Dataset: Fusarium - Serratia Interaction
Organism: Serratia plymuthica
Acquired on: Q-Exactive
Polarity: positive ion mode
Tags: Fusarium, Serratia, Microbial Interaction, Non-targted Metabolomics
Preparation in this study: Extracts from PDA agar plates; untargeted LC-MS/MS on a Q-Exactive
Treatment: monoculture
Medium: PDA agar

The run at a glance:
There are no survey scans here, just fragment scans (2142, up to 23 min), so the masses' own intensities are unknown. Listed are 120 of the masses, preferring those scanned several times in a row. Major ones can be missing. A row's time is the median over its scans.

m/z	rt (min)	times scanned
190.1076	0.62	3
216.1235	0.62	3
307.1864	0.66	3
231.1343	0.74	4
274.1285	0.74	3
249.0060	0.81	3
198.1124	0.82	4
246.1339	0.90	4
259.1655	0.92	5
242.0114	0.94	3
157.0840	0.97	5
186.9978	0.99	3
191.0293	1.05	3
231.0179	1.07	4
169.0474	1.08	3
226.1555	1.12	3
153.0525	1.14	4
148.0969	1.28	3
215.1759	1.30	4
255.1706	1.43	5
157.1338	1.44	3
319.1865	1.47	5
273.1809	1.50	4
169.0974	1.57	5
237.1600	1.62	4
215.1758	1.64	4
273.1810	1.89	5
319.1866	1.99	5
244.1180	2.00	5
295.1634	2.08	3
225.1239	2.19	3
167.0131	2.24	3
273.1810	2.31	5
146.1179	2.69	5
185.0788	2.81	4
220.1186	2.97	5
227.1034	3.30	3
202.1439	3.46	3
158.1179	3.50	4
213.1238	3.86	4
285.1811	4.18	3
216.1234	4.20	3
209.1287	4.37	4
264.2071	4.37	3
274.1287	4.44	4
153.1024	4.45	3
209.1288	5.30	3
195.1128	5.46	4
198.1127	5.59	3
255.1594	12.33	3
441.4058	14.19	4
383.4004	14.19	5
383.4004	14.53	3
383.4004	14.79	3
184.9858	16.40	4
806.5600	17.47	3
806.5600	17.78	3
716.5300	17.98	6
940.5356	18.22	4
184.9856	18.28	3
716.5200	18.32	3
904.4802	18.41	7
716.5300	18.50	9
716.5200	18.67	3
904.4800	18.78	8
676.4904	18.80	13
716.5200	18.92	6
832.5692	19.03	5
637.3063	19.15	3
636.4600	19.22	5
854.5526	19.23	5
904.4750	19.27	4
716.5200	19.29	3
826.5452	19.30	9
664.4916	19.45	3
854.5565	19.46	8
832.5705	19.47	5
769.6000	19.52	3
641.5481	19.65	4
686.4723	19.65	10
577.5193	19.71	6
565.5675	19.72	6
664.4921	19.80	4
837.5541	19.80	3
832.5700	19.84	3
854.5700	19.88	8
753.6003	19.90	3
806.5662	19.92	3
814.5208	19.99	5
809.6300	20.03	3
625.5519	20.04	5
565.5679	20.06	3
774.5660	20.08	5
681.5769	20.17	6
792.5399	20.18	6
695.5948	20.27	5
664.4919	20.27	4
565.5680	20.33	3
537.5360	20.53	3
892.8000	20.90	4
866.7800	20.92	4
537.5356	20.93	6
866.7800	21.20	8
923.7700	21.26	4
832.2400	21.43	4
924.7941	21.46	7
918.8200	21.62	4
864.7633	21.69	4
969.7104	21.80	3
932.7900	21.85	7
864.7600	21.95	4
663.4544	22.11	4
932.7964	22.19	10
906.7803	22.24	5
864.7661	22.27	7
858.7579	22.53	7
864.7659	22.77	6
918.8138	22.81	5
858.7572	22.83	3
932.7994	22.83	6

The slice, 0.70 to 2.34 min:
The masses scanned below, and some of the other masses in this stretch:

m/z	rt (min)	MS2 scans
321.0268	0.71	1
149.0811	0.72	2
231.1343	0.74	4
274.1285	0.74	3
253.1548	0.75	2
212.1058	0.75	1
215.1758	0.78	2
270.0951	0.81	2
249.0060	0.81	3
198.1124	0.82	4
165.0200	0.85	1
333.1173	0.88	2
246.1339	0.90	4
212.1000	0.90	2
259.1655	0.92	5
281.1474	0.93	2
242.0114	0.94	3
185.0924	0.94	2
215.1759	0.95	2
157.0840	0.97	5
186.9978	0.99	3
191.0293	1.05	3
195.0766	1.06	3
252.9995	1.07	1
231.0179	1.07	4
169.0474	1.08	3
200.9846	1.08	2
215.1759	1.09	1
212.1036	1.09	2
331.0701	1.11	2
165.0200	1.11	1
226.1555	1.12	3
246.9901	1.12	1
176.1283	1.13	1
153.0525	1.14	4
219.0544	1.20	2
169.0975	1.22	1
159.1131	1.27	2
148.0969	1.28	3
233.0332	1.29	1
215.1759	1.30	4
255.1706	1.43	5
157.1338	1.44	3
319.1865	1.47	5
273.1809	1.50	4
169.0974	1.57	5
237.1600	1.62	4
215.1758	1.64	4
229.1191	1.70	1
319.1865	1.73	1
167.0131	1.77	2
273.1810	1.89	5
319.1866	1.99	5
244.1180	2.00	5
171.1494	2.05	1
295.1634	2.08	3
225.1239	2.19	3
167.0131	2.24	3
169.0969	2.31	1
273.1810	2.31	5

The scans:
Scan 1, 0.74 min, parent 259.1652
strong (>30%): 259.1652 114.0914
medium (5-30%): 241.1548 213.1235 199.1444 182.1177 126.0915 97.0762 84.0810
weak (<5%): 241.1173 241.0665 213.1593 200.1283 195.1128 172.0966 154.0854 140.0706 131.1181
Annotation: Ion C12H23N2O4+, likely [M+H]+ of C12H22N2O4; structure open.
Peak assignments:
- 84.0810 C5H10N+ loss of C7H13NO4
- 97.0762 C5H9N2+ loss of C7H14O4
- 114.0914 C6H12NO+ loss of C6H11NO3
- 126.0915 C7H12NO+ loss of C5H11NO3
- 131.1181 C6H15N2O+ loss of C6H8O3
- 140.0706 C7H10NO2+ loss of C5H13NO2
- 182.1177 C10H16NO2+ loss of C2H7NO2
- 195.1128 C10H15N2O2+
- 199.1444 C10H19N2O2+ loss of C2H4O2
- 200.1283 C10H18NO3+ loss of C2H5NO
- 213.1235 C10H17N2O3+ loss of C2H6O
- 241.1548 C12H21N2O3+ loss of H2O
- 259.1652 C12H23N2O4+ precursor
Candidates for C12H22N2O4 [M+H]+, with the chance of each:
- 0.15 CC(=O)NCCCCNC(=O)CCCCC(=O)O (in silico)
- 0.85 none of these

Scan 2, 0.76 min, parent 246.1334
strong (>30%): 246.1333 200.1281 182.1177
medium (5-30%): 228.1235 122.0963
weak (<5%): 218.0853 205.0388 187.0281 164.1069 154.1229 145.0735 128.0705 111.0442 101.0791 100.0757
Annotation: Ion C11H20NO5+, likely [M+H]+ of C11H19NO5; structure open.
Peak assignments:
- 122.0963 C8H12N+ loss of C3H8O5
- 182.1177 C10H16NO2+ loss of CH2O2 + H2O
- 200.1281 C10H18NO3+ loss of CH2O2
- 228.1235 C11H18NO4+ loss of H2O
- 246.1333 C11H20NO5+ precursor

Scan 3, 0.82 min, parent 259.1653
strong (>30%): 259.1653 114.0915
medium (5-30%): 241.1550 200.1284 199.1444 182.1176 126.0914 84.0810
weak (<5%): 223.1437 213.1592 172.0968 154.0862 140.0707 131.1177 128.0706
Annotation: Ion C12H23N2O4+, likely [M+H]+ of C12H22N2O4; structure open.
Peak assignments:
- 84.0810 C5H10N+ loss of C7H13NO4
- 114.0915 C6H12NO+ loss of C6H11NO3
- 126.0914 C7H12NO+ loss of C5H11NO3
- 131.1177 C6H15N2O+ loss of C6H8O3
- 172.0968 C8H14NO3+ loss of C4H9NO
- 182.1176 C10H16NO2+ loss of C2H7NO2
- 199.1444 C10H19N2O2+ loss of C2H4O2
- 200.1284 C10H18NO3+ loss of C2H5NO
- 241.1550 C12H21N2O3+ loss of H2O
- 259.1653 C12H23N2O4+ precursor
Candidates for C12H22N2O4 [M+H]+, with the chance of each:
- 0.15 CC(=O)NCCCCNC(=O)CCCCC(=O)O (in silico)
- 0.85 none of these

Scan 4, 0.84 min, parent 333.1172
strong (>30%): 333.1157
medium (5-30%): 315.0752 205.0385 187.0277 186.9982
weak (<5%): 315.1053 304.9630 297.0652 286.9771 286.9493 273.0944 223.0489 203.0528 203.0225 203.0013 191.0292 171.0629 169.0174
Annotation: Best ion formula, uncertain: C12H22NaO9+. A better scan would help confirm this.

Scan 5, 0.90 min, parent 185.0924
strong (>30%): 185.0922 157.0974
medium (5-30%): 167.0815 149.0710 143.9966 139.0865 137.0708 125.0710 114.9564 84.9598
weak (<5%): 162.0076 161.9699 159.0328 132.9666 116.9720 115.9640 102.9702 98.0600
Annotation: Ion formula C8H13N2O3+; adduct and structure open. A better scan would help confirm this.
Peak assignments:
- 98.0600 C5H8NO+ loss of C3H5NO2
- 125.0710 C6H9N2O+ loss of C2H4O2
- 137.0708 C7H9N2O+ loss of CH4O2
- 139.0865 C7H11N2O+ loss of CH2O2
- 149.0710 C8H9N2O+ loss of 2 H2O
- 157.0974 C7H13N2O2+ loss of CO
- 167.0815 C8H11N2O2+ loss of H2O
- 185.0922 C8H13N2O3+ precursor

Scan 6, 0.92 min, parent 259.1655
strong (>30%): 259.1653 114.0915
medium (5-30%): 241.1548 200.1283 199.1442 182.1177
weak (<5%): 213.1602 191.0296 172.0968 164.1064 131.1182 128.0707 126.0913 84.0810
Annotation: Ion C12H23N2O4+, likely [M+H]+ of C12H22N2O4; structure open.
Peak assignments:
- 114.0915 C6H12NO+ loss of C6H11NO3
- 126.0913 C7H12NO+ loss of C5H11NO3
- 131.1182 C6H15N2O+ loss of C6H8O3
- 182.1177 C10H16NO2+ loss of C2H7NO2
- 199.1442 C10H19N2O2+ loss of C2H4O2
- 200.1283 C10H18NO3+ loss of C2H5NO
- 241.1548 C12H21N2O3+ loss of H2O
- 259.1653 C12H23N2O4+ precursor
Candidates for C12H22N2O4 [M+H]+, with the chance of each:
- 0.20 CC(=O)NCCCCNC(=O)CCCCC(=O)O (in silico)
- 0.80 none of these

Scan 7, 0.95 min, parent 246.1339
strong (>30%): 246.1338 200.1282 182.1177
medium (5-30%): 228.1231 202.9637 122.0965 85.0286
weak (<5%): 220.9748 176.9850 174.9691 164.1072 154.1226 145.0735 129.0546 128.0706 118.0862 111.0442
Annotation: Ion C11H20NO5+, likely [M+H]+ of C11H19NO5; structure open. Class: Carboxylic acids and derivatives.
Peak assignments:
- 85.0286 C4H5O2+ loss of C7H15NO3
- 118.0862 C5H12NO2+ loss of C6H8O3
- 122.0965 C8H12N+ loss of C3H8O5
- 182.1177 C10H16NO2+ loss of CH2O2 + H2O
- 200.1282 C10H18NO3+ loss of CH2O2
- 228.1231 C11H18NO4+ loss of H2O
- 246.1338 C11H20NO5+ precursor

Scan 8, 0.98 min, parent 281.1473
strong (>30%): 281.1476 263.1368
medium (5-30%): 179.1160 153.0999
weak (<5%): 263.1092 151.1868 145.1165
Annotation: This mass peaks at the same time as that of scan 1, and the two masses fit one molecule, C12H22N2O4, as [M+H]+ there and [M+Na]+ here. That would make the ion C12H22N2NaO4+.
Peak assignments:
- 153.0999 C6H14N2NaO+ loss of C6H8O3
- 179.1160 C8H16N2NaO+ loss of C4H6O3
- 263.1368 C12H20N2NaO3+ loss of H2O
- 281.1476 C12H22N2NaO4+ precursor

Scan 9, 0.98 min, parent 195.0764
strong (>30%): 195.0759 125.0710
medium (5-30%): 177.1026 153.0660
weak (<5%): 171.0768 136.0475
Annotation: Ion formula C9H11N2O3+; adduct and structure open.
Peak assignments:
- 125.0710 C6H9N2O+ loss of C3H2O2
- 153.0660 C7H9N2O2+ loss of C2H2O
- 195.0759 C9H11N2O3+ precursor

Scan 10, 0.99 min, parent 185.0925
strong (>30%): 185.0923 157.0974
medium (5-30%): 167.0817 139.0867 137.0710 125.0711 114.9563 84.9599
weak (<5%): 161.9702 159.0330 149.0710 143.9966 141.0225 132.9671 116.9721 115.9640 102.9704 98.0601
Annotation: Ion formula C8H13N2O3+; adduct and structure open.
Peak assignments:
- 98.0601 C5H8NO+ loss of C3H5NO2
- 125.0711 C6H9N2O+ loss of C2H4O2
- 137.0710 C7H9N2O+ loss of CH4O2
- 139.0867 C7H11N2O+ loss of CH2O2
- 149.0710 C8H9N2O+ loss of 2 H2O
- 157.0974 C7H13N2O2+ loss of CO
- 167.0817 C8H11N2O2+ loss of H2O
- 185.0923 C8H13N2O3+ precursor

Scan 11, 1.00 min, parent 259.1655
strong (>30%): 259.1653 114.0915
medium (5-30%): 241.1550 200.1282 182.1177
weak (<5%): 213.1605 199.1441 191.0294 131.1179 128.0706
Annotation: Ion C12H23N2O4+, likely [M+H]+ of C12H22N2O4; structure open.
Peak assignments:
- 114.0915 C6H12NO+ loss of C6H11NO3
- 131.1179 C6H15N2O+ loss of C6H8O3
- 182.1177 C10H16NO2+ loss of C2H7NO2
- 199.1441 C10H19N2O2+ loss of C2H4O2
- 200.1282 C10H18NO3+ loss of C2H5NO
- 213.1605 C11H21N2O2+ loss of CH2O2
- 241.1550 C12H21N2O3+ loss of H2O
- 259.1653 C12H23N2O4+ precursor
Candidates for C12H22N2O4 [M+H]+, with the chance of each:
- 0.20 CC(=O)NCCCCNC(=O)CCCCC(=O)O (in silico)
- 0.80 none of these

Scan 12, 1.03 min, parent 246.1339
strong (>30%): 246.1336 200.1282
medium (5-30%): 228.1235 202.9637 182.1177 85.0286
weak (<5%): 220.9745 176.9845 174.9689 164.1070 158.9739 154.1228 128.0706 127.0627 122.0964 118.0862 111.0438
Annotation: Ion C11H20NO5+, likely [M+H]+ of C11H19NO5; structure open.
Peak assignments:
- 85.0286 C4H5O2+ loss of C7H15NO3
- 182.1177 C10H16NO2+ loss of CH2O2 + H2O
- 200.1282 C10H18NO3+ loss of CH2O2
- 228.1235 C11H18NO4+ loss of H2O
- 246.1336 C11H20NO5+ precursor

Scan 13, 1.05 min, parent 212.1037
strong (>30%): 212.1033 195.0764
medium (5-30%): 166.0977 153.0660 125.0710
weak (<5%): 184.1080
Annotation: Ion C9H14N3O3+, likely [M+H]+ of C9H13N3O3; structure open. Class: Carboxylic acids and derivatives.
Peak assignments:
- 125.0710 C6H9N2O+ loss of C3H5NO2
- 153.0660 C7H9N2O2+ loss of C2H5NO
- 166.0977 C8H12N3O+ loss of CH2O2
- 195.0764 C9H11N2O3+ loss of NH3
- 212.1033 C9H14N3O3+ precursor

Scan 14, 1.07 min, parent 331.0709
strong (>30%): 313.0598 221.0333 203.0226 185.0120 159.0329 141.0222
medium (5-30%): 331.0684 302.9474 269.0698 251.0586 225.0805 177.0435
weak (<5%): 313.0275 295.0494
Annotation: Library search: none. Ranked ion formulas (unconfirmed): C10H21O8P2+ 0.54; C11H15N4O6S+ 0.44. The first would be C10H20O8P2 as [M+H]+. Assuming C10H21O8P2+: fragments: 313.0598 C10H19O7P2+, 269.0698 C9H19O5P2+, 251.0586 C9H17O4P2+, 225.0805 C8H19O3P2+, 221.0333 C4H15O6P2+, 203.0226 C4H13O5P2+, 185.0120 C4H11O4P2+, 177.0435 C3H15O4P2+, 159.0329 C3H13O3P2+. Mass differences fit H2O to 313.0598, C6H10O4 to 185.0120.

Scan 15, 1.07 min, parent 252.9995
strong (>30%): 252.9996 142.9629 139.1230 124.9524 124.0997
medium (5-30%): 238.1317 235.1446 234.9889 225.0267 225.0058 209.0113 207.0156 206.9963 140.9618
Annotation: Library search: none. No formula scored well. Mass differences fit H2O to 234.9889, CO to 225.0058.

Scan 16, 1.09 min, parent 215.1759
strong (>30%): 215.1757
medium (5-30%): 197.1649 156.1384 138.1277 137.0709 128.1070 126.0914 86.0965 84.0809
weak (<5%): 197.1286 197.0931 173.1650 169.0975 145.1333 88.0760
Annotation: Ion C11H23N2O2+, likely [M+H]+ of C11H22N2O2; structure open. Class: Carboxylic acids and derivatives.
Peak assignments:
- 84.0809 C5H10N+ loss of C6H13NO2
- 86.0965 C5H12N+ loss of C6H11NO2
- 88.0760 C4H10NO+ loss of C7H13NO
- 126.0914 C7H12NO+ loss of C4H11NO
- 128.1070 C7H14NO+ loss of C4H9NO
- 138.1277 C9H16N+ loss of C2H7NO2
- 156.1384 C9H18NO+ loss of C2H5NO
- 197.1649 C11H21N2O+ loss of H2O
- 215.1757 C11H23N2O2+ precursor
Candidates for C11H22N2O2 [M+H]+, with the chance of each:
- 0.09 CCCC(=O)NCCCCCNC(C)=O (in silico)
- 0.03 CC(=O)NCCCCCNC(C)C(C)=O (in silico)
- 0.88 none of these

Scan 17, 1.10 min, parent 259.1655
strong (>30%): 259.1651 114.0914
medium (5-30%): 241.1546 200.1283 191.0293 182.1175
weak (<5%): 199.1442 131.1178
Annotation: Ion C12H23N2O4+, likely [M+H]+ of C12H22N2O4; structure open.
Peak assignments:
- 114.0914 C6H12NO+ loss of C6H11NO3
- 131.1178 C6H15N2O+ loss of C6H8O3
- 182.1175 C10H16NO2+ loss of C2H7NO2
- 199.1442 C10H19N2O2+ loss of C2H4O2
- 200.1283 C10H18NO3+ loss of C2H5NO
- 241.1546 C12H21N2O3+ loss of H2O
- 259.1651 C12H23N2O4+ precursor
Candidates for C12H22N2O4 [M+H]+, with the chance of each:
- 0.20 CC(=O)NCCCCNC(=O)CCCCC(=O)O (in silico)
- 0.80 none of these

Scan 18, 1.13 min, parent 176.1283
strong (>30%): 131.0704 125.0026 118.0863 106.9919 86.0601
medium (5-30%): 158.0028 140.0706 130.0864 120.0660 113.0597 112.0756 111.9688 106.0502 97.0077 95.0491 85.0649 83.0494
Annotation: Ion C8H18NO3+, likely [M+H]+ of C8H17NO3; structure open.
Peak assignments:
- 83.0494 C5H7O+
- 85.0649 C5H9O+ loss of C3H9NO2
- 86.0601 C4H8NO+ loss of C4H10O2
- 95.0491 C6H7O+
- 106.0502 C3H8NO3+ loss of C5H10
- 112.0756 C6H10NO+
- 113.0597 C6H9O2+
- 118.0863 C5H12NO2+ loss of C3H6O
- 120.0660 C4H10NO3+ loss of C4H8
- 130.0864 C6H12NO2+ loss of C2H6O
- 131.0704 C6H11O3+ loss of C2H7N

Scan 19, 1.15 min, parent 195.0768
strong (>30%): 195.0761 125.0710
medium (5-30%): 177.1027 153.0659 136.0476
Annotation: Comes out with scan 13, and the two masses fit one molecule, C9H13N3O3, as [M+H]+ there and [M+H-NH3]+ here. That would make the ion C9H11N2O3+.
Peak assignments:
- 125.0710 C6H9N2O+ loss of C3H2O2
- 153.0659 C7H9N2O2+ loss of C2H2O
- 195.0761 C9H11N2O3+ precursor

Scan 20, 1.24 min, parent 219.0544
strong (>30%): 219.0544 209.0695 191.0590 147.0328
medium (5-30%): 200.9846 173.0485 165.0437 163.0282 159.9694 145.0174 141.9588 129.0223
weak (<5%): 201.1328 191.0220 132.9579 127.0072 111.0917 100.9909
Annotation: Reads as calcium adduct ion (CaC7H15O5+).

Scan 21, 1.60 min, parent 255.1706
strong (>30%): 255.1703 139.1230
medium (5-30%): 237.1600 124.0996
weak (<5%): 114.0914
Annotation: Best ion formula, uncertain: C13H23N2O3+.
Peak assignments:
- 139.1230 C8H15N2+ loss of C5H8O3
- 237.1600 C13H21N2O2+ loss of H2O
- 255.1703 C13H23N2O3+ precursor

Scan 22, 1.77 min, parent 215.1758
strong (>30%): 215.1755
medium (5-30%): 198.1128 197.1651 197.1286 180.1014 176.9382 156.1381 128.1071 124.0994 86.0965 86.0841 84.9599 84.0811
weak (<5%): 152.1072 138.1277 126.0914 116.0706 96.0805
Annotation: Ion C11H23N2O2+, likely [M+H]+ of C11H22N2O2; structure open.
Peak assignments:
- 84.0811 C5H10N+ loss of C6H13NO2
- 86.0965 C5H12N+ loss of C6H11NO2
- 96.0805 C6H10N+ loss of C5H13NO2
- 116.0706 C5H10NO2+ loss of C6H13N
- 126.0914 C7H12NO+ loss of C4H11NO
- 128.1071 C7H14NO+ loss of C4H9NO
- 138.1277 C9H16N+ loss of C2H7NO2
- 152.1072 C9H14NO+
- 156.1381 C9H18NO+ loss of C2H5NO
- 197.1651 C11H21N2O+ loss of H2O
- 215.1755 C11H23N2O2+ precursor
Candidates for C11H22N2O2 [M+H]+, with the chance of each:
- 0.09 CCCC(=O)NCCCCCNC(C)=O (in silico)
- 0.03 CC(=O)NCCCCCNC(C)C(C)=O (in silico)
- 0.88 none of these

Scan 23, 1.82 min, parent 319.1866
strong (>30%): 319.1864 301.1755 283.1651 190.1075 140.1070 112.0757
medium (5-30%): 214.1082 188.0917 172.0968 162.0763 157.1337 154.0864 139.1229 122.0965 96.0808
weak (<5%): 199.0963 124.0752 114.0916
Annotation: Ion C14H27N2O6+, likely [M+H]+ of C14H26N2O6; structure open.
Peak assignments:
- 96.0808 C6H10N+
- 112.0757 C6H10NO+
- 122.0965 C8H12N+ loss of C6H15NO6
- 139.1229 C8H15N2+ loss of C6H12O6
- 140.1070 C8H14NO+ loss of C6H13NO5
- 154.0864 C8H12NO2+ loss of C6H15NO4
- 157.1337 C8H17N2O+ loss of C6H10O5
- 162.0763 C6H12NO4+ loss of C8H15NO2
- 172.0968 C8H14NO3+ loss of C6H13NO3
- 188.0917 C8H14NO4+ loss of C6H13NO2
- 190.1075 C8H16NO4+ loss of C6H11NO2
- 214.1082 C10H16NO4+ loss of C4H11NO2
- 283.1651 C14H23N2O4+ loss of 2 H2O
- 301.1755 C14H25N2O5+ loss of H2O
- 319.1864 C14H27N2O6+ precursor

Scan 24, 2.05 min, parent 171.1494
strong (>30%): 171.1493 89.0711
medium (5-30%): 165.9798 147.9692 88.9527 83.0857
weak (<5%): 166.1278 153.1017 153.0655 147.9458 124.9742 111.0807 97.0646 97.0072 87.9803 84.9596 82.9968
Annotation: Ion C9H19N2O+, likely [M+H]+ of C9H18N2O; structure open.
Peak assignments:
- 83.0857 C6H11+ loss of C3H8N2O
- 89.0711 C3H9N2O+ loss of C6H10
- 171.1493 C9H19N2O+ precursor

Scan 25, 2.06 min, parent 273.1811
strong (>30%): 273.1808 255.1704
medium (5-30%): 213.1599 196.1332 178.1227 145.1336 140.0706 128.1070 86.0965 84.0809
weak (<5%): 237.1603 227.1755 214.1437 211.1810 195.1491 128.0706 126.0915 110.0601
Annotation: Ion C13H25N2O4+, likely [M+H]+ of C13H24N2O4; structure open.
Peak assignments:
- 84.0809 C5H10N+ loss of C8H15NO4
- 86.0965 C5H12N+ loss of C8H13NO4
- 110.0601 C6H8NO+ loss of C7H17NO3
- 126.0915 C7H12NO+ loss of C6H13NO3
- 128.0706 C6H10NO2+ loss of C7H15NO2
- 128.1070 C7H14NO+ loss of C6H11NO3
- 140.0706 C7H10NO2+ loss of C6H15NO2
- 145.1336 C7H17N2O+ loss of C6H8O3
- 178.1227 C11H16NO+
- 195.1491 C11H19N2O+ loss of C2H6O3
- 196.1332 C11H18NO2+ loss of C2H7NO2
- 211.1810 C12H23N2O+ loss of CH2O3
- 213.1599 C11H21N2O2+ loss of C2H4O2
- 214.1437 C11H20NO3+ loss of C2H5NO
- 227.1755 C12H23N2O2+ loss of CH2O2
- 237.1603 C13H21N2O2+ loss of 2 H2O
- 255.1704 C13H23N2O3+ loss of H2O
- 273.1808 C13H25N2O4+ precursor
Candidates for C13H24N2O4 [M+H]+, with the chance of each:
- 0.19 CC(=O)NCCCCCNC(=O)CCCCC(=O)O (in silico)
- 0.81 none of these

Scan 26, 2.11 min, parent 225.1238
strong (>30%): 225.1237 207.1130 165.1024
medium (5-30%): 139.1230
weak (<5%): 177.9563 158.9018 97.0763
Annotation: Ion C11H17N2O3+, likely [M+H]+ of C11H16N2O3; structure open.
Peak assignments:
- 139.1230 C8H15N2+ loss of C3H2O3
- 165.1024 C9H13N2O+ loss of C2H4O2
- 207.1130 C11H15N2O2+ loss of H2O
- 225.1237 C11H17N2O3+ precursor

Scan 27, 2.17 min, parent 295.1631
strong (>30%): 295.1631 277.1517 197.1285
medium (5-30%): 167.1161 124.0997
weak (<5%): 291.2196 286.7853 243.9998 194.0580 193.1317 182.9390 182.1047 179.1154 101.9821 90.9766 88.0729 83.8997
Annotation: Ion C13H24N2NaO4+, likely [M+Na]+ of C13H24N2O4; structure open. Another ion of the same compound would help confirm this.
Peak assignments:
- 167.1161 C7H16N2NaO+ loss of C6H8O3
- 193.1317 C9H18N2NaO+ loss of C4H6O3
- 197.1285 C10H17N2O2+ loss of C3H7NaO2
- 277.1517 C13H22N2NaO3+ loss of H2O
- 295.1631 C13H24N2NaO4+ precursor

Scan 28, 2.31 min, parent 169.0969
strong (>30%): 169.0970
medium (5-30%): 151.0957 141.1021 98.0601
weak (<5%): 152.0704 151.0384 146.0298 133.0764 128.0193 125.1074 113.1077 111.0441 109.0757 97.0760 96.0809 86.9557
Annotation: Ion C8H13N2O2+, likely [M+H]+ of C8H12N2O2; structure open.
Peak assignments:
- 96.0809 C6H10N+ loss of C2H3NO2
- 97.0760 C5H9N2+ loss of C3H4O2
- 98.0601 C5H8NO+ loss of C3H5NO
- 109.0757 C6H9N2+ loss of C2H4O2
- 111.0441 C6H7O2+ loss of C2H6N2
- 113.1077 C6H13N2+ loss of C2O2
- 125.1074 C7H13N2+ loss of CO2
- 133.0764 C8H9N2+ loss of 2 H2O
- 141.1021 C7H13N2O+ loss of CO
- 152.0704 C8H10NO2+ loss of NH3
- 169.0970 C8H13N2O2+ precursor
Candidates for C8H12N2O2 [M+H]+, with the chance of each:
- 0.20 Cyclo(-Ala-Pro), CC1N=C(O)C2CCCN2C1=O
- 0.80 none of these

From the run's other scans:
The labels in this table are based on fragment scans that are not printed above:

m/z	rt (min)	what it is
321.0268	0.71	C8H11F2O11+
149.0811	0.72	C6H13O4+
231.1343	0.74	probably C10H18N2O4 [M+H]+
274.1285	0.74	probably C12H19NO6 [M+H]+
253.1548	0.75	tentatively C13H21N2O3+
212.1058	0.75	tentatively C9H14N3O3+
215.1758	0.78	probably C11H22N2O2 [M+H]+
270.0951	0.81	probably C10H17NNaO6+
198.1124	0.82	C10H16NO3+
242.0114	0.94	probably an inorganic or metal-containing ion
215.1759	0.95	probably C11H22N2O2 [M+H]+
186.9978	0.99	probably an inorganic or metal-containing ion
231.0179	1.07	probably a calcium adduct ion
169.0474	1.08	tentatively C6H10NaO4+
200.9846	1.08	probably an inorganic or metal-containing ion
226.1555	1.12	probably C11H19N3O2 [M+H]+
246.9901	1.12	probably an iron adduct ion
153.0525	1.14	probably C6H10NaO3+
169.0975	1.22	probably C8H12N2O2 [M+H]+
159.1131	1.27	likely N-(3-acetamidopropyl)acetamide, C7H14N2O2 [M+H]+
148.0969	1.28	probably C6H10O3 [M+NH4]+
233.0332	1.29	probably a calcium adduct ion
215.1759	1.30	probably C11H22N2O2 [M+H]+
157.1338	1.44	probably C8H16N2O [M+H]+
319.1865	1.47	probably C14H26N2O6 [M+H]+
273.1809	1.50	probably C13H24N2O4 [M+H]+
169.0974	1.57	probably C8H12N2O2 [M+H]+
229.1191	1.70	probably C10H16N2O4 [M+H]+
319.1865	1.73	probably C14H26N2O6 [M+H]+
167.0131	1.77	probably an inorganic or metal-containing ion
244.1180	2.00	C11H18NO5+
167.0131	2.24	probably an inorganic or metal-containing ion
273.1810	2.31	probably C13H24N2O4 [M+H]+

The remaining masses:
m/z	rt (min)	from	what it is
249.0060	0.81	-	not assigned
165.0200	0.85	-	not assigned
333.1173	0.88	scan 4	tentatively C12H22NaO9+
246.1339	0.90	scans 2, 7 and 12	probably C11H19NO5 [M+H]+
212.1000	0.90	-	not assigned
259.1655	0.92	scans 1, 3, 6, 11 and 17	probably C12H22N2O4 [M+H]+
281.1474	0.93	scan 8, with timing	probably [M+Na]+ of the molecule that gives 259.1655 (C12H22N2O4)
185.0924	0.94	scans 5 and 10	probably C8H13N2O3+
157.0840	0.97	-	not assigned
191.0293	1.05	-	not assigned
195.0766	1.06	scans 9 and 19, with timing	probably [M+H-NH3]+ of the molecule that gives 212.1036 (C9H13N3O3)
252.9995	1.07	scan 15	not assigned
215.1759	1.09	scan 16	probably C11H22N2O2 [M+H]+
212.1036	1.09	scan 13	probably C9H13N3O3 [M+H]+
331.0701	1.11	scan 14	not assigned
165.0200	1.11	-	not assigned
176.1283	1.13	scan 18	probably C8H17NO3 [M+H]+
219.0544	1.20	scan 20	probably a calcium adduct ion
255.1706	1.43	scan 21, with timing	probably [M+H-H2O]+ of the molecule that gives 273.1809 (C13H24N2O4)
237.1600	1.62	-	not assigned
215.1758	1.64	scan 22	probably C11H22N2O2 [M+H]+
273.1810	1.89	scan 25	probably C13H24N2O4 [M+H]+
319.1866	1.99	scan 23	probably C14H26N2O6 [M+H]+
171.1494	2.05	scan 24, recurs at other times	probably C9H18N2O [M+H]+ (perhaps background, or a peak's tail)
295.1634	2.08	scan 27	probably C13H24N2O4 [M+Na]+
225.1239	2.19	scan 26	probably C11H16N2O3 [M+H]+
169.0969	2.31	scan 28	probably C8H12N2O2 [M+H]+

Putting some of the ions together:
- At 0.92 min, 2 masses probably come from one molecule, C12H22N2O4: 259.1655 [M+H]+ and 281.1474 [M+Na]+.
- At 1.09 min, 2 masses probably come from one molecule, C9H13N3O3: 212.1036 [M+H]+ and 195.0766 [M+H-NH3]+.
- At 1.50 min, 2 masses probably come from one molecule, C13H24N2O4: 273.1809 [M+H]+ and 255.1706 [M+H-H2O]+.